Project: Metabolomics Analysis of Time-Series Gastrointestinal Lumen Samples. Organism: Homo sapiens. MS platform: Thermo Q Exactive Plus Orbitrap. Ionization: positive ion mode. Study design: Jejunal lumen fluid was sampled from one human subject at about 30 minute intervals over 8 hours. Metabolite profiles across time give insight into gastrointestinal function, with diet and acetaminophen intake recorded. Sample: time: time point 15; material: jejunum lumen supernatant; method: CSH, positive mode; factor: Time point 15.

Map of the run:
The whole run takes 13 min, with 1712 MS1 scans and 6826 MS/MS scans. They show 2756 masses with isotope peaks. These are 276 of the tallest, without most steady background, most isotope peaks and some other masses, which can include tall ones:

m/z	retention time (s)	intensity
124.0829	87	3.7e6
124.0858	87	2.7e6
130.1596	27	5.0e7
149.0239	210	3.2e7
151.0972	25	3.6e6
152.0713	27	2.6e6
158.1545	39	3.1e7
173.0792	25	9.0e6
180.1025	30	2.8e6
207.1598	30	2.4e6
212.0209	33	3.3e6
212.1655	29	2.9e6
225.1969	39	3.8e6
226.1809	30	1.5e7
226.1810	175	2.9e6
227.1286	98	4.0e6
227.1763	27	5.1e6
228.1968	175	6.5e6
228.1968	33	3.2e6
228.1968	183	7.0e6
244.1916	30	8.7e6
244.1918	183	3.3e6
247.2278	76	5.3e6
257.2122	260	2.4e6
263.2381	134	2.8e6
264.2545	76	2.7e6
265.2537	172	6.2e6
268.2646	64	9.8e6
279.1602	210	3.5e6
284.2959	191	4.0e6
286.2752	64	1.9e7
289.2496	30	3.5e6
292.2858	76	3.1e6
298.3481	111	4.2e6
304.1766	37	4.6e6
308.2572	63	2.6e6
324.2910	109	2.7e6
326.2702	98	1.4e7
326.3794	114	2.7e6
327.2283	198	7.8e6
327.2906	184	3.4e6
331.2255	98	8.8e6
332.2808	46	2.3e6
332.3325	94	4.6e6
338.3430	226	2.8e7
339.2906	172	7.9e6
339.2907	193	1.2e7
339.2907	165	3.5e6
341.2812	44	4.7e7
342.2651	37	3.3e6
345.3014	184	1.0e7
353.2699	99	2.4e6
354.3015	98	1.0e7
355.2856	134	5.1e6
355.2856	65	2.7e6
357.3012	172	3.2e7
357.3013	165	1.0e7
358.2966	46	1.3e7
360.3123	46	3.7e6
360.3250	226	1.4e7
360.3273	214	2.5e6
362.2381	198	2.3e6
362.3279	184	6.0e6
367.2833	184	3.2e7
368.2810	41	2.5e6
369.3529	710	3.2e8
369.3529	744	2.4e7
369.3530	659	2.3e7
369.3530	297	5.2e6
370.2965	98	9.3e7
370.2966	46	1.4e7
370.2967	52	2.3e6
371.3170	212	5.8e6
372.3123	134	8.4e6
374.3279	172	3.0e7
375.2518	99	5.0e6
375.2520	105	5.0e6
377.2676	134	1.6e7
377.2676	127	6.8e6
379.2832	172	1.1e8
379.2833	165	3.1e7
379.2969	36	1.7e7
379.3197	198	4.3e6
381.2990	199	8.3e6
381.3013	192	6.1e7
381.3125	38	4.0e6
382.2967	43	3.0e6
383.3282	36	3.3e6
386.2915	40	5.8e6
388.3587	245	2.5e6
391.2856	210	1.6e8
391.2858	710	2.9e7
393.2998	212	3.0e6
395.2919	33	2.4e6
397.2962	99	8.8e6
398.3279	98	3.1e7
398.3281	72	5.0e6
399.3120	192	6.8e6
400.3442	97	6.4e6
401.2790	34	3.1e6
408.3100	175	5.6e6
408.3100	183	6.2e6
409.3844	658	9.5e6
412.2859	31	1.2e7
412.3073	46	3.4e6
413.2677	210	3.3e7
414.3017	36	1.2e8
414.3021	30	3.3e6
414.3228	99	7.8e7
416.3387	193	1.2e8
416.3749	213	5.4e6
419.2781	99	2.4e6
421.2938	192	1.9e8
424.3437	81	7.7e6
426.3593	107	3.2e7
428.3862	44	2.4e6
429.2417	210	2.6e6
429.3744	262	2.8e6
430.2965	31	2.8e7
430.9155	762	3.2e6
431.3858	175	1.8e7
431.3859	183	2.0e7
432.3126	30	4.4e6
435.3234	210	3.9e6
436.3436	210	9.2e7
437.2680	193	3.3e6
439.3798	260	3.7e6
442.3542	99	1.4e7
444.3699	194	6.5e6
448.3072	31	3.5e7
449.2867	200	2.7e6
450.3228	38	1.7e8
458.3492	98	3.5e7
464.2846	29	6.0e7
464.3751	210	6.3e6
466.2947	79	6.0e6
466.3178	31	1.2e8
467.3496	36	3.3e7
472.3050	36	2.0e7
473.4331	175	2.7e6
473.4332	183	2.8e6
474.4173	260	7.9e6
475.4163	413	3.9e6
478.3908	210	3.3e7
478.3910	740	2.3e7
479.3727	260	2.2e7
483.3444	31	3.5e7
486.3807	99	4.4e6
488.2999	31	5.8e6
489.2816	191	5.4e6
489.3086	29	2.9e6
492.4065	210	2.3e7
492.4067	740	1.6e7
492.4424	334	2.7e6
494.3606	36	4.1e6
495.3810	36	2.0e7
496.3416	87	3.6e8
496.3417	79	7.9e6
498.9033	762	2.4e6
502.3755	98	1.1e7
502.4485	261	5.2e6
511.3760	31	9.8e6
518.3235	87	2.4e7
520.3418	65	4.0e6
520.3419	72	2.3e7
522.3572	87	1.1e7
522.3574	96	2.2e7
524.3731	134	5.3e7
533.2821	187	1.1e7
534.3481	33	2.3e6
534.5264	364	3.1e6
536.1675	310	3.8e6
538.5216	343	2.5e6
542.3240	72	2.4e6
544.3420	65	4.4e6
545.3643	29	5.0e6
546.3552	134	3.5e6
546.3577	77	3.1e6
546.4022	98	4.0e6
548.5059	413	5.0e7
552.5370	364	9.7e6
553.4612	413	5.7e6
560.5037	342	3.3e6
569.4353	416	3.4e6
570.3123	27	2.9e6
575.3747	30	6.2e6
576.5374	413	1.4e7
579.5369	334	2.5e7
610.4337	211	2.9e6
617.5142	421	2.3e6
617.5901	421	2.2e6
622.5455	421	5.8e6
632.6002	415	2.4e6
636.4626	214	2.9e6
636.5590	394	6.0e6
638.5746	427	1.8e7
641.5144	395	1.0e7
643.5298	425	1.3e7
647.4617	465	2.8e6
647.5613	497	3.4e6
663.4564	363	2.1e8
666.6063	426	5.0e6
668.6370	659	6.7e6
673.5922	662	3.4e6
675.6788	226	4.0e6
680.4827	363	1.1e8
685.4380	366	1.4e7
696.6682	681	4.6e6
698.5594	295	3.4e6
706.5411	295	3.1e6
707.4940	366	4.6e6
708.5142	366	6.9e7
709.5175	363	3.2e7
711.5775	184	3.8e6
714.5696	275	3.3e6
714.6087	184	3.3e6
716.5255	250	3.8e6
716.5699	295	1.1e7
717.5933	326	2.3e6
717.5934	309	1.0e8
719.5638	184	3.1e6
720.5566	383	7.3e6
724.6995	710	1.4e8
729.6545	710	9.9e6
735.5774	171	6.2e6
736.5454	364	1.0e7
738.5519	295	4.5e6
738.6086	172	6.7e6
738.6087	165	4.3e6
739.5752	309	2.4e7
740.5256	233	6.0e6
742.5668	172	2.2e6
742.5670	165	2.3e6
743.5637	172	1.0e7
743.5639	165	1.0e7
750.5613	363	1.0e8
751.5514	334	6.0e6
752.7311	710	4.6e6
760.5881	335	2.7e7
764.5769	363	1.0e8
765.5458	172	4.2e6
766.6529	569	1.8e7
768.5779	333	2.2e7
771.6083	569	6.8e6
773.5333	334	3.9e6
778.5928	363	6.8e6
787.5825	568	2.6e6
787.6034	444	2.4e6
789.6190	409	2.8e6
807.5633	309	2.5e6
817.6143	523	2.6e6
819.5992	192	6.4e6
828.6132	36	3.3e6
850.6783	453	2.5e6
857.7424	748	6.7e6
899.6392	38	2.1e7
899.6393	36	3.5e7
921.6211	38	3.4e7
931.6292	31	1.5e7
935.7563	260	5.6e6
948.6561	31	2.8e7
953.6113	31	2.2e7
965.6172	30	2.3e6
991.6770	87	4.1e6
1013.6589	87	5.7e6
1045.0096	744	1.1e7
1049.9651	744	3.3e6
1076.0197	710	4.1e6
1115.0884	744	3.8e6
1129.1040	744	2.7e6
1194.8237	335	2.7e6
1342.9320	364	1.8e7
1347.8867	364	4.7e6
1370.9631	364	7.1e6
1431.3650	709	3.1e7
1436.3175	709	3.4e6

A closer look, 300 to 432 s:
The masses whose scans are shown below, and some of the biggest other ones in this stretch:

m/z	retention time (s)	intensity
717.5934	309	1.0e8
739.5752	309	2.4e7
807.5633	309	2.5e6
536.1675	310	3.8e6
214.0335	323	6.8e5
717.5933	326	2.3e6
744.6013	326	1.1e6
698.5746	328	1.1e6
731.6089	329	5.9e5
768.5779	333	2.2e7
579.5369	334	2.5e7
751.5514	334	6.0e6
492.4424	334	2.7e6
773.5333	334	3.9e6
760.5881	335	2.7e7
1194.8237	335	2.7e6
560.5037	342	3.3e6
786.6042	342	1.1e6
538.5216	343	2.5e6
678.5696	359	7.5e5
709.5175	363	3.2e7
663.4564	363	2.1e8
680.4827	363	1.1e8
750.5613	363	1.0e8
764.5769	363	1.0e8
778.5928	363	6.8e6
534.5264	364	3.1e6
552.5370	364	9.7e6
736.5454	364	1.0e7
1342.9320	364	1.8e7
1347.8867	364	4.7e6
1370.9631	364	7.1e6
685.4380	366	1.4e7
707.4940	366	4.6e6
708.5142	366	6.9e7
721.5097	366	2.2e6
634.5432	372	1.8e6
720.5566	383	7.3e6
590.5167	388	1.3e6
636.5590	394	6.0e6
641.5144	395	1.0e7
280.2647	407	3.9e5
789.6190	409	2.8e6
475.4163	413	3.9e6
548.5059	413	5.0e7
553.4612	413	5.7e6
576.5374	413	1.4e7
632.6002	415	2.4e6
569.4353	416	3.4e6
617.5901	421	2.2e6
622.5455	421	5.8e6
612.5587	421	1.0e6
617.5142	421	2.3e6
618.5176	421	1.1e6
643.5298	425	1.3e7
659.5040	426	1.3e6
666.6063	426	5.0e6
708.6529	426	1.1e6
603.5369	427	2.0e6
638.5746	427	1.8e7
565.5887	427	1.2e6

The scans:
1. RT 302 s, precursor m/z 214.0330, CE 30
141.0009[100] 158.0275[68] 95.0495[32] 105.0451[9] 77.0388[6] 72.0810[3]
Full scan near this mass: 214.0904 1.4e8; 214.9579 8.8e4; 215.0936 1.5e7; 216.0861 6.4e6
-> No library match. No confident formula. The spectrum may be mixed.

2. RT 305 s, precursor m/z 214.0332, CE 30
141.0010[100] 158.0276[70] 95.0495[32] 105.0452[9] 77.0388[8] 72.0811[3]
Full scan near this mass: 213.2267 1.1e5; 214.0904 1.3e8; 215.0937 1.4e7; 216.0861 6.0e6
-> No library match. No confident formula. The spectrum may be mixed.

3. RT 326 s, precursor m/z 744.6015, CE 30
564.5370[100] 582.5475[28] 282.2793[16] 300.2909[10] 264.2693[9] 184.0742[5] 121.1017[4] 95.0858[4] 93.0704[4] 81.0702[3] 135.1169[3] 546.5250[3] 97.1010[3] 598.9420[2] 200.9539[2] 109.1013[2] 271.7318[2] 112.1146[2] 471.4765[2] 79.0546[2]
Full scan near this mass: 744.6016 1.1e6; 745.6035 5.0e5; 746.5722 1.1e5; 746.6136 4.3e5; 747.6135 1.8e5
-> The ion is C42H82NO9+. Likely class: Sphingolipids.
Peaks: m/z 95.0858 C7H11+; m/z 121.1017 C9H13+; m/z 264.2693 C18H34N+; m/z 282.2793 C18H36NO+; m/z 300.2909 C18H38NO2+; m/z 564.5370 C36H70NO3+; m/z 582.5475 C36H72NO4+

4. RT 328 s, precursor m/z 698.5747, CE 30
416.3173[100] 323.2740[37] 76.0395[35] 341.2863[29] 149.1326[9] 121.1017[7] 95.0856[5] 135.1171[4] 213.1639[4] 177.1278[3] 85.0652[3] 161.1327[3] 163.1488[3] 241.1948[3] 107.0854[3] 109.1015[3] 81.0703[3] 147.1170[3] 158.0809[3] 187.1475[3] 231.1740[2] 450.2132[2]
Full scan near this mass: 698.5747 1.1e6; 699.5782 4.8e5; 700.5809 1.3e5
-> Ion C44H76NO5+, likely [M+H]+ of C44H75NO5; structure open.
Peaks: m/z 76.0395 C2H6NO2+; m/z 95.0856 C7H11+; m/z 121.1017 C9H13+; m/z 135.1171 C10H15+; m/z 149.1326 C11H17+; m/z 213.1639 C16H21+; m/z 323.2740 C24H35+; m/z 416.3173 C26H42NO3+
Ranked candidates for C44H75NO5 [M+H]+: 0.50 CCCCCCCCC=CCCCCCCCC(=O)OC1CCC2(C)C(CCC3C2CCC2(C)C(C(C)CCC(=O)NCC(=O)O)CCC32)C1; 0.50 something else

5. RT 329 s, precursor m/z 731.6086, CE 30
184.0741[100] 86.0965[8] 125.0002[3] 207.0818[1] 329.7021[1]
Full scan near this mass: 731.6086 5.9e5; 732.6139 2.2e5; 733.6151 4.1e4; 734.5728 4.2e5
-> sphingomyelin; SM 36:1;O2; C41H83N2O6P; [M+H]+.
Peaks: m/z 86.0965 C5H12N+; m/z 184.0741 C5H15NO4P+

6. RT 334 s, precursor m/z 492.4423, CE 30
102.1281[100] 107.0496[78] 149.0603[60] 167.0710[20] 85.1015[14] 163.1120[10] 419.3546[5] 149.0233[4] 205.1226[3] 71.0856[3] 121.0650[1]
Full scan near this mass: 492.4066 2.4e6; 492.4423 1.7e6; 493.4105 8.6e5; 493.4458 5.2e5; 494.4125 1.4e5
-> The ion is C31H58NO3+.
Peaks: m/z 85.1015 C6H13+; m/z 107.0496 C7H7O+; m/z 149.0603 C9H9O2+; m/z 163.1120 C11H15O+; m/z 167.0710 C9H11O3+; m/z 419.3546 C27H47O3+ (loss of C4H11N)

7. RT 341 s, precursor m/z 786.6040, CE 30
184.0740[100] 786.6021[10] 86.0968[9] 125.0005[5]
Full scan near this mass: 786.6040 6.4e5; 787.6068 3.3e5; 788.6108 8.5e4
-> The ion is C44H85NO8P+.
Peaks: m/z 86.0968 C5H12N+; m/z 125.0005 C2H6O4P+; m/z 184.0740 C5H15NO4P+; m/z 786.6021 C44H85NO8P+ (precursor)

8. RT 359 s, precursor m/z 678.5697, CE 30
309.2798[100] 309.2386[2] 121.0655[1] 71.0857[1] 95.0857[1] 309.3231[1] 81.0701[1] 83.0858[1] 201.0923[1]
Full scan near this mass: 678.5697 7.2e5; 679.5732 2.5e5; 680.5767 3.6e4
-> Ion C41H76NO6+, likely [M+NH4]+ of C41H72O6; structure open.
Peaks: m/z 309.2798 C20H37O2+

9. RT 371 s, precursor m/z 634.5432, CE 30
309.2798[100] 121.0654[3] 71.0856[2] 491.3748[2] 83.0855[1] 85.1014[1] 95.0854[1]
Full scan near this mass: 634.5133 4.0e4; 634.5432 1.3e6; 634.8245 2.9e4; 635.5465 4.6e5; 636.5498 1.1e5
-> Ion C39H72NO5+, likely [M+NH4]+ of C39H68O5; structure open.
Peaks: m/z 309.2798 C20H37O2+
Ranked candidates for C39H68O5 [M+NH4]+: 0.15 CCCCCCCCC=CCCCCCCCC(=O)OCCOCCOCCOc1ccc(CCCCCCCCC)cc1 (in silico); 0.85 something else

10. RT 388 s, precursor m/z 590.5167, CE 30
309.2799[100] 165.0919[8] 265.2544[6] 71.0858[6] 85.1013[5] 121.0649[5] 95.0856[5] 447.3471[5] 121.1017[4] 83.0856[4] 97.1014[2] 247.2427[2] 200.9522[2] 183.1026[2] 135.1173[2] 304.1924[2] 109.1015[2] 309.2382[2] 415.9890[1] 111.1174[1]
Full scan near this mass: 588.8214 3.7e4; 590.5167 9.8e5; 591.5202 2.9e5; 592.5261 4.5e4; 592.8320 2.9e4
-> Ion C37H68NO4+, likely [M+NH4]+ of C37H64O4; structure open. Likely class: Benzene and substituted derivatives.
Peaks: m/z 71.0858 C5H11+; m/z 85.1013 C6H13+; m/z 95.0856 C7H11+; m/z 121.0649 C8H9O+; m/z 121.1017 C9H13+; m/z 165.0919 C10H13O2+; m/z 265.2544 C18H33O+; m/z 309.2799 C20H37O2+

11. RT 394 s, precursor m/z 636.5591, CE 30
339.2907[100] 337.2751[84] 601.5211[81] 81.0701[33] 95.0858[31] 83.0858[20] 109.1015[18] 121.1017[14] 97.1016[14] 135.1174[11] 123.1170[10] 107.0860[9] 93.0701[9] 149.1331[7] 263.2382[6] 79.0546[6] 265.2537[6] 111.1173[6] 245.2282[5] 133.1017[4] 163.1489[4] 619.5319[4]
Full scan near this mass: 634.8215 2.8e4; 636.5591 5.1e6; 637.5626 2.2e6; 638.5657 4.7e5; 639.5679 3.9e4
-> Lipid: DG 18:1_18:2 (C39H70O5, [M+NH4]+).
Peaks: m/z 79.0546 C6H7+; m/z 81.0701 C6H9+; m/z 83.0858 C6H11+; m/z 93.0701 C7H9+; m/z 95.0858 C7H11+; m/z 97.1016 C7H13+; m/z 107.0860 C8H11+; m/z 109.1015 C8H13+; m/z 111.1173 C8H15+; m/z 121.1017 C9H13+; m/z 123.1170 C9H15+; m/z 133.1017 C10H13+; m/z 135.1174 C10H15+; m/z 149.1331 C11H17+; m/z 163.1489 C12H19+; m/z 263.2382 C18H31O+; m/z 265.2537 C18H33O+; m/z 337.2751 C21H37O3+; m/z 339.2907 C21H39O3+; m/z 601.5211 C39H69O4+ (loss of H2O + NH3)

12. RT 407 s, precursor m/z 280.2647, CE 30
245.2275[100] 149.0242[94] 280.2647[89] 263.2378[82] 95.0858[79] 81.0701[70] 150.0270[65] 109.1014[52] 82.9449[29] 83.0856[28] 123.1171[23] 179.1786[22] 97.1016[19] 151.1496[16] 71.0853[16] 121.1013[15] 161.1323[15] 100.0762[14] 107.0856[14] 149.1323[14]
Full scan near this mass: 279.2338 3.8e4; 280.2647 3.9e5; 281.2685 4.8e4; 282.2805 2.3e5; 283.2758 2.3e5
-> Tentatively the lipid FA 18:2 amide (C18H33NO, [M+H]+).
Peaks: m/z 71.0853 C5H11+; m/z 81.0701 C6H9+; m/z 83.0856 C6H11+; m/z 95.0858 C7H11+; m/z 97.1016 C7H13+; m/z 100.0762 C5H10NO+; m/z 107.0856 C8H11+; m/z 109.1014 C8H13+; m/z 121.1013 C9H13+; m/z 123.1171 C9H15+; m/z 149.1323 C11H17+; m/z 151.1496 C11H19+; m/z 245.2275 C18H29+ (loss of H2O + NH3); m/z 263.2378 C18H31O+ (loss of NH3); m/z 280.2647 C18H34NO+ (precursor)

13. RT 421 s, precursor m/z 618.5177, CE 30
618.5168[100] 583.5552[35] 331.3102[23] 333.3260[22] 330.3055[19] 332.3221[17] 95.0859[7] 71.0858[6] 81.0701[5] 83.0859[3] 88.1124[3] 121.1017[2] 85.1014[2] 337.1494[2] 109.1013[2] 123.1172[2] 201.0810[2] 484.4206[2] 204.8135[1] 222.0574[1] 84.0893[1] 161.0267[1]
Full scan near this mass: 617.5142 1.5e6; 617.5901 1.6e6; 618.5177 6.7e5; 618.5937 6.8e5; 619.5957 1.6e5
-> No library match. No confident formula. Low-mass fragments fit 121.1017 C9H13+, 95.0859 C7H11+, 88.1124 C5H14N+, 85.1014 C6H13+, 83.0859 C6H11+, 81.0701 C6H9+, 71.0858 C5H11+. The spectrum may be mixed.

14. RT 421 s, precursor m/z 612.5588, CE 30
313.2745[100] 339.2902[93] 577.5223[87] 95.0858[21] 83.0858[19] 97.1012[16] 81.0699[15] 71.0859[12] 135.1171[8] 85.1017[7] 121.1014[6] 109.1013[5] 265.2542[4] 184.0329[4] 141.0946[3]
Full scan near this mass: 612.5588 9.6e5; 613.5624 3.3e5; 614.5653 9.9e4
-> Lipid: DG 16:0_18:1 (C37H70O5, [M+NH4]+).
Peaks: m/z 71.0859 C5H11+; m/z 81.0699 C6H9+; m/z 83.0858 C6H11+; m/z 85.1017 C6H13+; m/z 95.0858 C7H11+; m/z 97.1012 C7H13+; m/z 109.1013 C8H13+; m/z 121.1014 C9H13+; m/z 135.1171 C10H15+; m/z 265.2542 C18H33O+; m/z 313.2745 C19H37O3+; m/z 339.2902 C21H39O3+; m/z 577.5223 C37H69O4+ (loss of H2O + NH3)

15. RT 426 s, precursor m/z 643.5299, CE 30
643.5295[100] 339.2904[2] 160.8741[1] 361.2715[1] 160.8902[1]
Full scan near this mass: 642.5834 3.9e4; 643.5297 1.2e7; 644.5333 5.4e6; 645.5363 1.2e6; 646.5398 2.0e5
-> Ion C39H72NaO5+, likely [M+Na]+ of C39H72O5; structure open.

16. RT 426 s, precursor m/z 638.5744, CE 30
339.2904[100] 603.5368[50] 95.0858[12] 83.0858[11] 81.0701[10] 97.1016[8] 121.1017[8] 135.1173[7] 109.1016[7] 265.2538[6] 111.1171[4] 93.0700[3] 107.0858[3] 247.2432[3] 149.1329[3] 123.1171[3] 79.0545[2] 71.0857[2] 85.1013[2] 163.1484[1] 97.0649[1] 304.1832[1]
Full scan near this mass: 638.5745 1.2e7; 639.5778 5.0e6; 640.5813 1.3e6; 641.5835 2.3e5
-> Comes out with scan 15, and the two masses fit one molecule, C39H72O5, as [M+Na]+ there and [M+NH4]+ here. DG 18:1_18:1, C39H72O5, [M+NH4]+; diacylglycerol by its class-specific fragments.
Peaks: m/z 81.0701 C6H9+; m/z 83.0858 C6H11+; m/z 95.0858 C7H11+; m/z 97.1016 C7H13+; m/z 109.1016 C8H13+; m/z 121.1017 C9H13+; m/z 135.1173 C10H15+; m/z 265.2538 C18H33O+; m/z 339.2904 C21H39O3+; m/z 603.5368 C39H71O4+ (loss of H2O + NH3)

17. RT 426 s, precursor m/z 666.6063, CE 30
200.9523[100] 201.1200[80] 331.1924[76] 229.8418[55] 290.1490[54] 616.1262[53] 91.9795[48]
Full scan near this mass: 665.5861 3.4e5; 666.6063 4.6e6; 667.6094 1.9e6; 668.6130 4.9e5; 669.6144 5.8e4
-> Tentative composition C41H80NO5+. This scan alone may not settle the call. Some main peaks are unassigned, so the spectrum may be mixed.

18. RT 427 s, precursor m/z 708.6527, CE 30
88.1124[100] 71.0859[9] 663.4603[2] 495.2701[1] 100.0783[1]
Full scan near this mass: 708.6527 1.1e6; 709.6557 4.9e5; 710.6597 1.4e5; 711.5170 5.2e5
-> Formula only (level 4): ion C44H86NO5+; adduct uncertain.
Peaks: m/z 71.0859 C5H11+

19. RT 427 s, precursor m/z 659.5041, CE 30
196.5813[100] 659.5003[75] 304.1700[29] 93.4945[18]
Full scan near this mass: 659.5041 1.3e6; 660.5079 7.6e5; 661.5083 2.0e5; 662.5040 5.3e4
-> Appears at about the same time as scan 16, and together they fit one molecule, C39H72O5, as [M+NH4]+ there and [M+K]+ here. So this ion is probably C39H72KO5+.

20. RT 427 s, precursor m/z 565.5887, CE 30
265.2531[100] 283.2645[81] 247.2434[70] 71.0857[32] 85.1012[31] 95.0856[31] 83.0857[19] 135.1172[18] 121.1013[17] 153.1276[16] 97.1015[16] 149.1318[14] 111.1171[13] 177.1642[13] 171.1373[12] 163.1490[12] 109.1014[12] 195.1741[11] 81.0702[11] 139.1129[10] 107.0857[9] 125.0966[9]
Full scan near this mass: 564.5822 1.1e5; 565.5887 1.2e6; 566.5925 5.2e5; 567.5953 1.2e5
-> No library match. No confident formula. Low-mass fragments fit 163.1490 C12H19+, 153.1276 C10H17O+, 135.1172 C10H15+, 125.0966 C8H13O+, 121.1013 C9H13+, 111.1171 C8H15+, 109.1014 C8H13+, 107.0857 C8H11+, 97.1015 C7H13+, 95.0856 C7H11+, 85.1012 C6H13+, 83.0857 C6H11+, 81.0702 C6H9+, 71.0857 C5H11+.

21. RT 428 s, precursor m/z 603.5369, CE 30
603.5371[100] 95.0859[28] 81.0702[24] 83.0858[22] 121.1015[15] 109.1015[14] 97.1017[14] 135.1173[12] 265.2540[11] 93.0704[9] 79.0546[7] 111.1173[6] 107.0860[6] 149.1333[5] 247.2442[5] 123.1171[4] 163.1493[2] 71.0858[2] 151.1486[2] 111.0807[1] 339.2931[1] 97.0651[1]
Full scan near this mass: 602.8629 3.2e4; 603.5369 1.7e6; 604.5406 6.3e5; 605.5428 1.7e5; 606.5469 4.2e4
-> Appears at about the same time as scan 16, and together they fit one molecule, C39H72O5, as [M+NH4]+ there and [M+H-H2O]+ here. So this ion is probably C39H71O4+.
Peaks: m/z 71.0858 C5H11+; m/z 79.0546 C6H7+; m/z 81.0702 C6H9+; m/z 83.0858 C6H11+; m/z 93.0704 C7H9+; m/z 95.0859 C7H11+; m/z 97.0651 C6H9O+; m/z 97.1017 C7H13+; m/z 107.0860 C8H11+; m/z 109.1015 C8H13+; m/z 111.0807 C7H11O+; m/z 111.1173 C8H15+; m/z 121.1015 C9H13+; m/z 123.1171 C9H15+; m/z 135.1173 C10H15+; m/z 149.1333 C11H17+; m/z 151.1486 C11H19+; m/z 163.1493 C12H19+; m/z 265.2540 C18H33O+; m/z 603.5371 C39H71O4+ (precursor)

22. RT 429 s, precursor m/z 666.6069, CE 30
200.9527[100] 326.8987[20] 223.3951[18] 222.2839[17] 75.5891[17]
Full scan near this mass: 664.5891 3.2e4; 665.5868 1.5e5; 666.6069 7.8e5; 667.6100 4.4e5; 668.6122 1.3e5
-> Tentative composition C41H80NO5+. This scan alone may not settle the call. Some main peaks are unassigned, so the spectrum may be mixed.

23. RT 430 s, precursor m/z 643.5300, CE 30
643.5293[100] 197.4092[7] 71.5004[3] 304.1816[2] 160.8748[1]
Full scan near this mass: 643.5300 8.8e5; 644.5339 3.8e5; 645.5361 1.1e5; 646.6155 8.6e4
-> Elutes with scan 16, and the two masses fit one molecule, C39H72O5, as [M+NH4]+ there and [M+Na]+ here. The ion is then C39H72NaO5+.

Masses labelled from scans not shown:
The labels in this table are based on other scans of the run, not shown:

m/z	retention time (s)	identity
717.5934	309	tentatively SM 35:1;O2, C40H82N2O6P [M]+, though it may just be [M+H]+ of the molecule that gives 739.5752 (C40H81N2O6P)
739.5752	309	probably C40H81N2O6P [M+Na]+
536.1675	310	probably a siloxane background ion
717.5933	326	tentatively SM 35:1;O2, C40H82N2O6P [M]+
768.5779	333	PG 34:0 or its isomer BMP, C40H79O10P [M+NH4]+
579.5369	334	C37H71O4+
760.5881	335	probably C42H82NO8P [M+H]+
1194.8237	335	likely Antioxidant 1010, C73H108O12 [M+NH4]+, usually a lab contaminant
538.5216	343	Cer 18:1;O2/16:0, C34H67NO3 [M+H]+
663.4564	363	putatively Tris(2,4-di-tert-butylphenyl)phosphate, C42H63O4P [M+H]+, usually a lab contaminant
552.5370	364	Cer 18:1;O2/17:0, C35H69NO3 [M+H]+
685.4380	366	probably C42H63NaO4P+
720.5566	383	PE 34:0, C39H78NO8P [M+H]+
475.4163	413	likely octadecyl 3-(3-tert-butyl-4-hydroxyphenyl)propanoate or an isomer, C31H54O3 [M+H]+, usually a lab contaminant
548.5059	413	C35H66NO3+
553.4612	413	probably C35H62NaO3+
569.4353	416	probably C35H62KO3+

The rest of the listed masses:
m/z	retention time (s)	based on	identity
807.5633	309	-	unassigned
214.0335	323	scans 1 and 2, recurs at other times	unassigned (perhaps background, or a peak's tail)
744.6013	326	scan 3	C42H82NO9+
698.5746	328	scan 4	probably C44H75NO5 [M+H]+
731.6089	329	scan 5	SM 36:1;O2, C41H83N2O6P [M+H]+
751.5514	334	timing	probably [M+H]+ of the molecule that gives 768.5779 (PG 34:0 or its isomer BMP)
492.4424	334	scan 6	C31H58NO3+
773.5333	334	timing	probably [M+Na]+ of the molecule that gives 768.5779 (PG 34:0 or its isomer BMP)
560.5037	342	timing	probably [M+Na]+ of the molecule that gives 538.5216 (Cer 18:1;O2/16:0)
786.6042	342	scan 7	C44H85NO8P+
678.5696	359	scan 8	probably C41H72O6 [M+NH4]+
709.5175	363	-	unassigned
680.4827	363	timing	probably [M+NH4]+ of the molecule that gives 663.4564 (putatively Tris(2,4-di-tert-butylphenyl)phosphate), usually a lab contaminant
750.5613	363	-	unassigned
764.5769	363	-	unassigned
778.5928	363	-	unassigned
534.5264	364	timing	probably [M+H-H2O]+ of the molecule that gives 552.5370 (Cer 18:1;O2/17:0)
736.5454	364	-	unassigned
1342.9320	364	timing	probably [2M+NH4]+ of the molecule that gives 663.4564 (putatively Tris(2,4-di-tert-butylphenyl)phosphate), usually a lab contaminant
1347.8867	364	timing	probably [2M+Na]+ of the molecule that gives 663.4564 (putatively Tris(2,4-di-tert-butylphenyl)phosphate), usually a lab contaminant
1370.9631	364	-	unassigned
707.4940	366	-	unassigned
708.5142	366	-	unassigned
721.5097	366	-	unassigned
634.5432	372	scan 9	probably C39H68O5 [M+NH4]+
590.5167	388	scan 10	probably C37H64O4 [M+NH4]+
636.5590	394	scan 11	DG 18:1_18:2, C39H70O5 [M+NH4]+
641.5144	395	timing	probably [M+Na]+ of the molecule that gives 636.5590 (DG 18:1_18:2)
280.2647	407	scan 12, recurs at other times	tentatively FA 18:2 amide, C18H33NO [M+H]+ (perhaps background, or a peak's tail)
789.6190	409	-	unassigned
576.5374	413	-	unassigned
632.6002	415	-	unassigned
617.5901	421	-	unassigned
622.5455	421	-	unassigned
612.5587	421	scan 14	DG 16:0_18:1, C37H70O5 [M+NH4]+
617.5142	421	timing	probably [M+Na]+ of the molecule that gives 612.5587 (DG 16:0_18:1)
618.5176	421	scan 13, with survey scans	probably an isotope peak of 617.5142
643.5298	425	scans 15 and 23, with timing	probably [M+Na]+ of the molecule that gives 638.5746 (DG 18:1_18:1)
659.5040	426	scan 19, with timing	probably [M+K]+ of the molecule that gives 638.5746 (DG 18:1_18:1)
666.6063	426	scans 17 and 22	tentatively C41H80NO5+ (the spectrum may be mixed)
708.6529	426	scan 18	C44H86NO5+
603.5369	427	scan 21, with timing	probably [M+H-H2O]+ of the molecule that gives 638.5746 (DG 18:1_18:1)
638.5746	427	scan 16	DG 18:1_18:1, C39H72O5 [M+NH4]+
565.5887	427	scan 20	unassigned

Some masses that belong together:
- At 333 s, 3 masses probably come from one molecule, PG 34:0 or its isomer BMP (C40H79O10P): 768.5779 [M+NH4]+, 751.5514 [M+H]+ and 773.5333 [M+Na]+.
- At 343 s, 2 masses probably come from one molecule, Cer 18:1;O2/16:0 (C34H67NO3): 538.5216 [M+H]+ and 560.5037 [M+Na]+.
- At 363 s, 4 masses probably come from one molecule, putatively Tris(2,4-di-tert-butylphenyl)phosphate (C42H63O4P), usually a lab contaminant: 663.4564 [M+H]+, 680.4827 [M+NH4]+, 1347.8867 [2M+Na]+ and 1342.9320 [2M+NH4]+.
- At 364 s, 2 masses probably come from one molecule, Cer 18:1;O2/17:0 (C35H69NO3): 552.5370 [M+H]+ and 534.5264 [M+H-H2O]+.
- At 394 s, 2 masses probably come from one molecule, DG 18:1_18:2 (C39H70O5): 636.5590 [M+NH4]+ and 641.5144 [M+Na]+.
- At 421 s, 2 masses probably come from one molecule, DG 16:0_18:1 (C37H70O5): 612.5587 [M+NH4]+ and 617.5142 [M+Na]+.
- At 427 s, 4 masses probably come from one molecule, DG 18:1_18:1 (C39H72O5): 638.5746 [M+NH4]+, 643.5298 [M+Na]+, 659.5040 [M+K]+ and 603.5369 [M+H-H2O]+.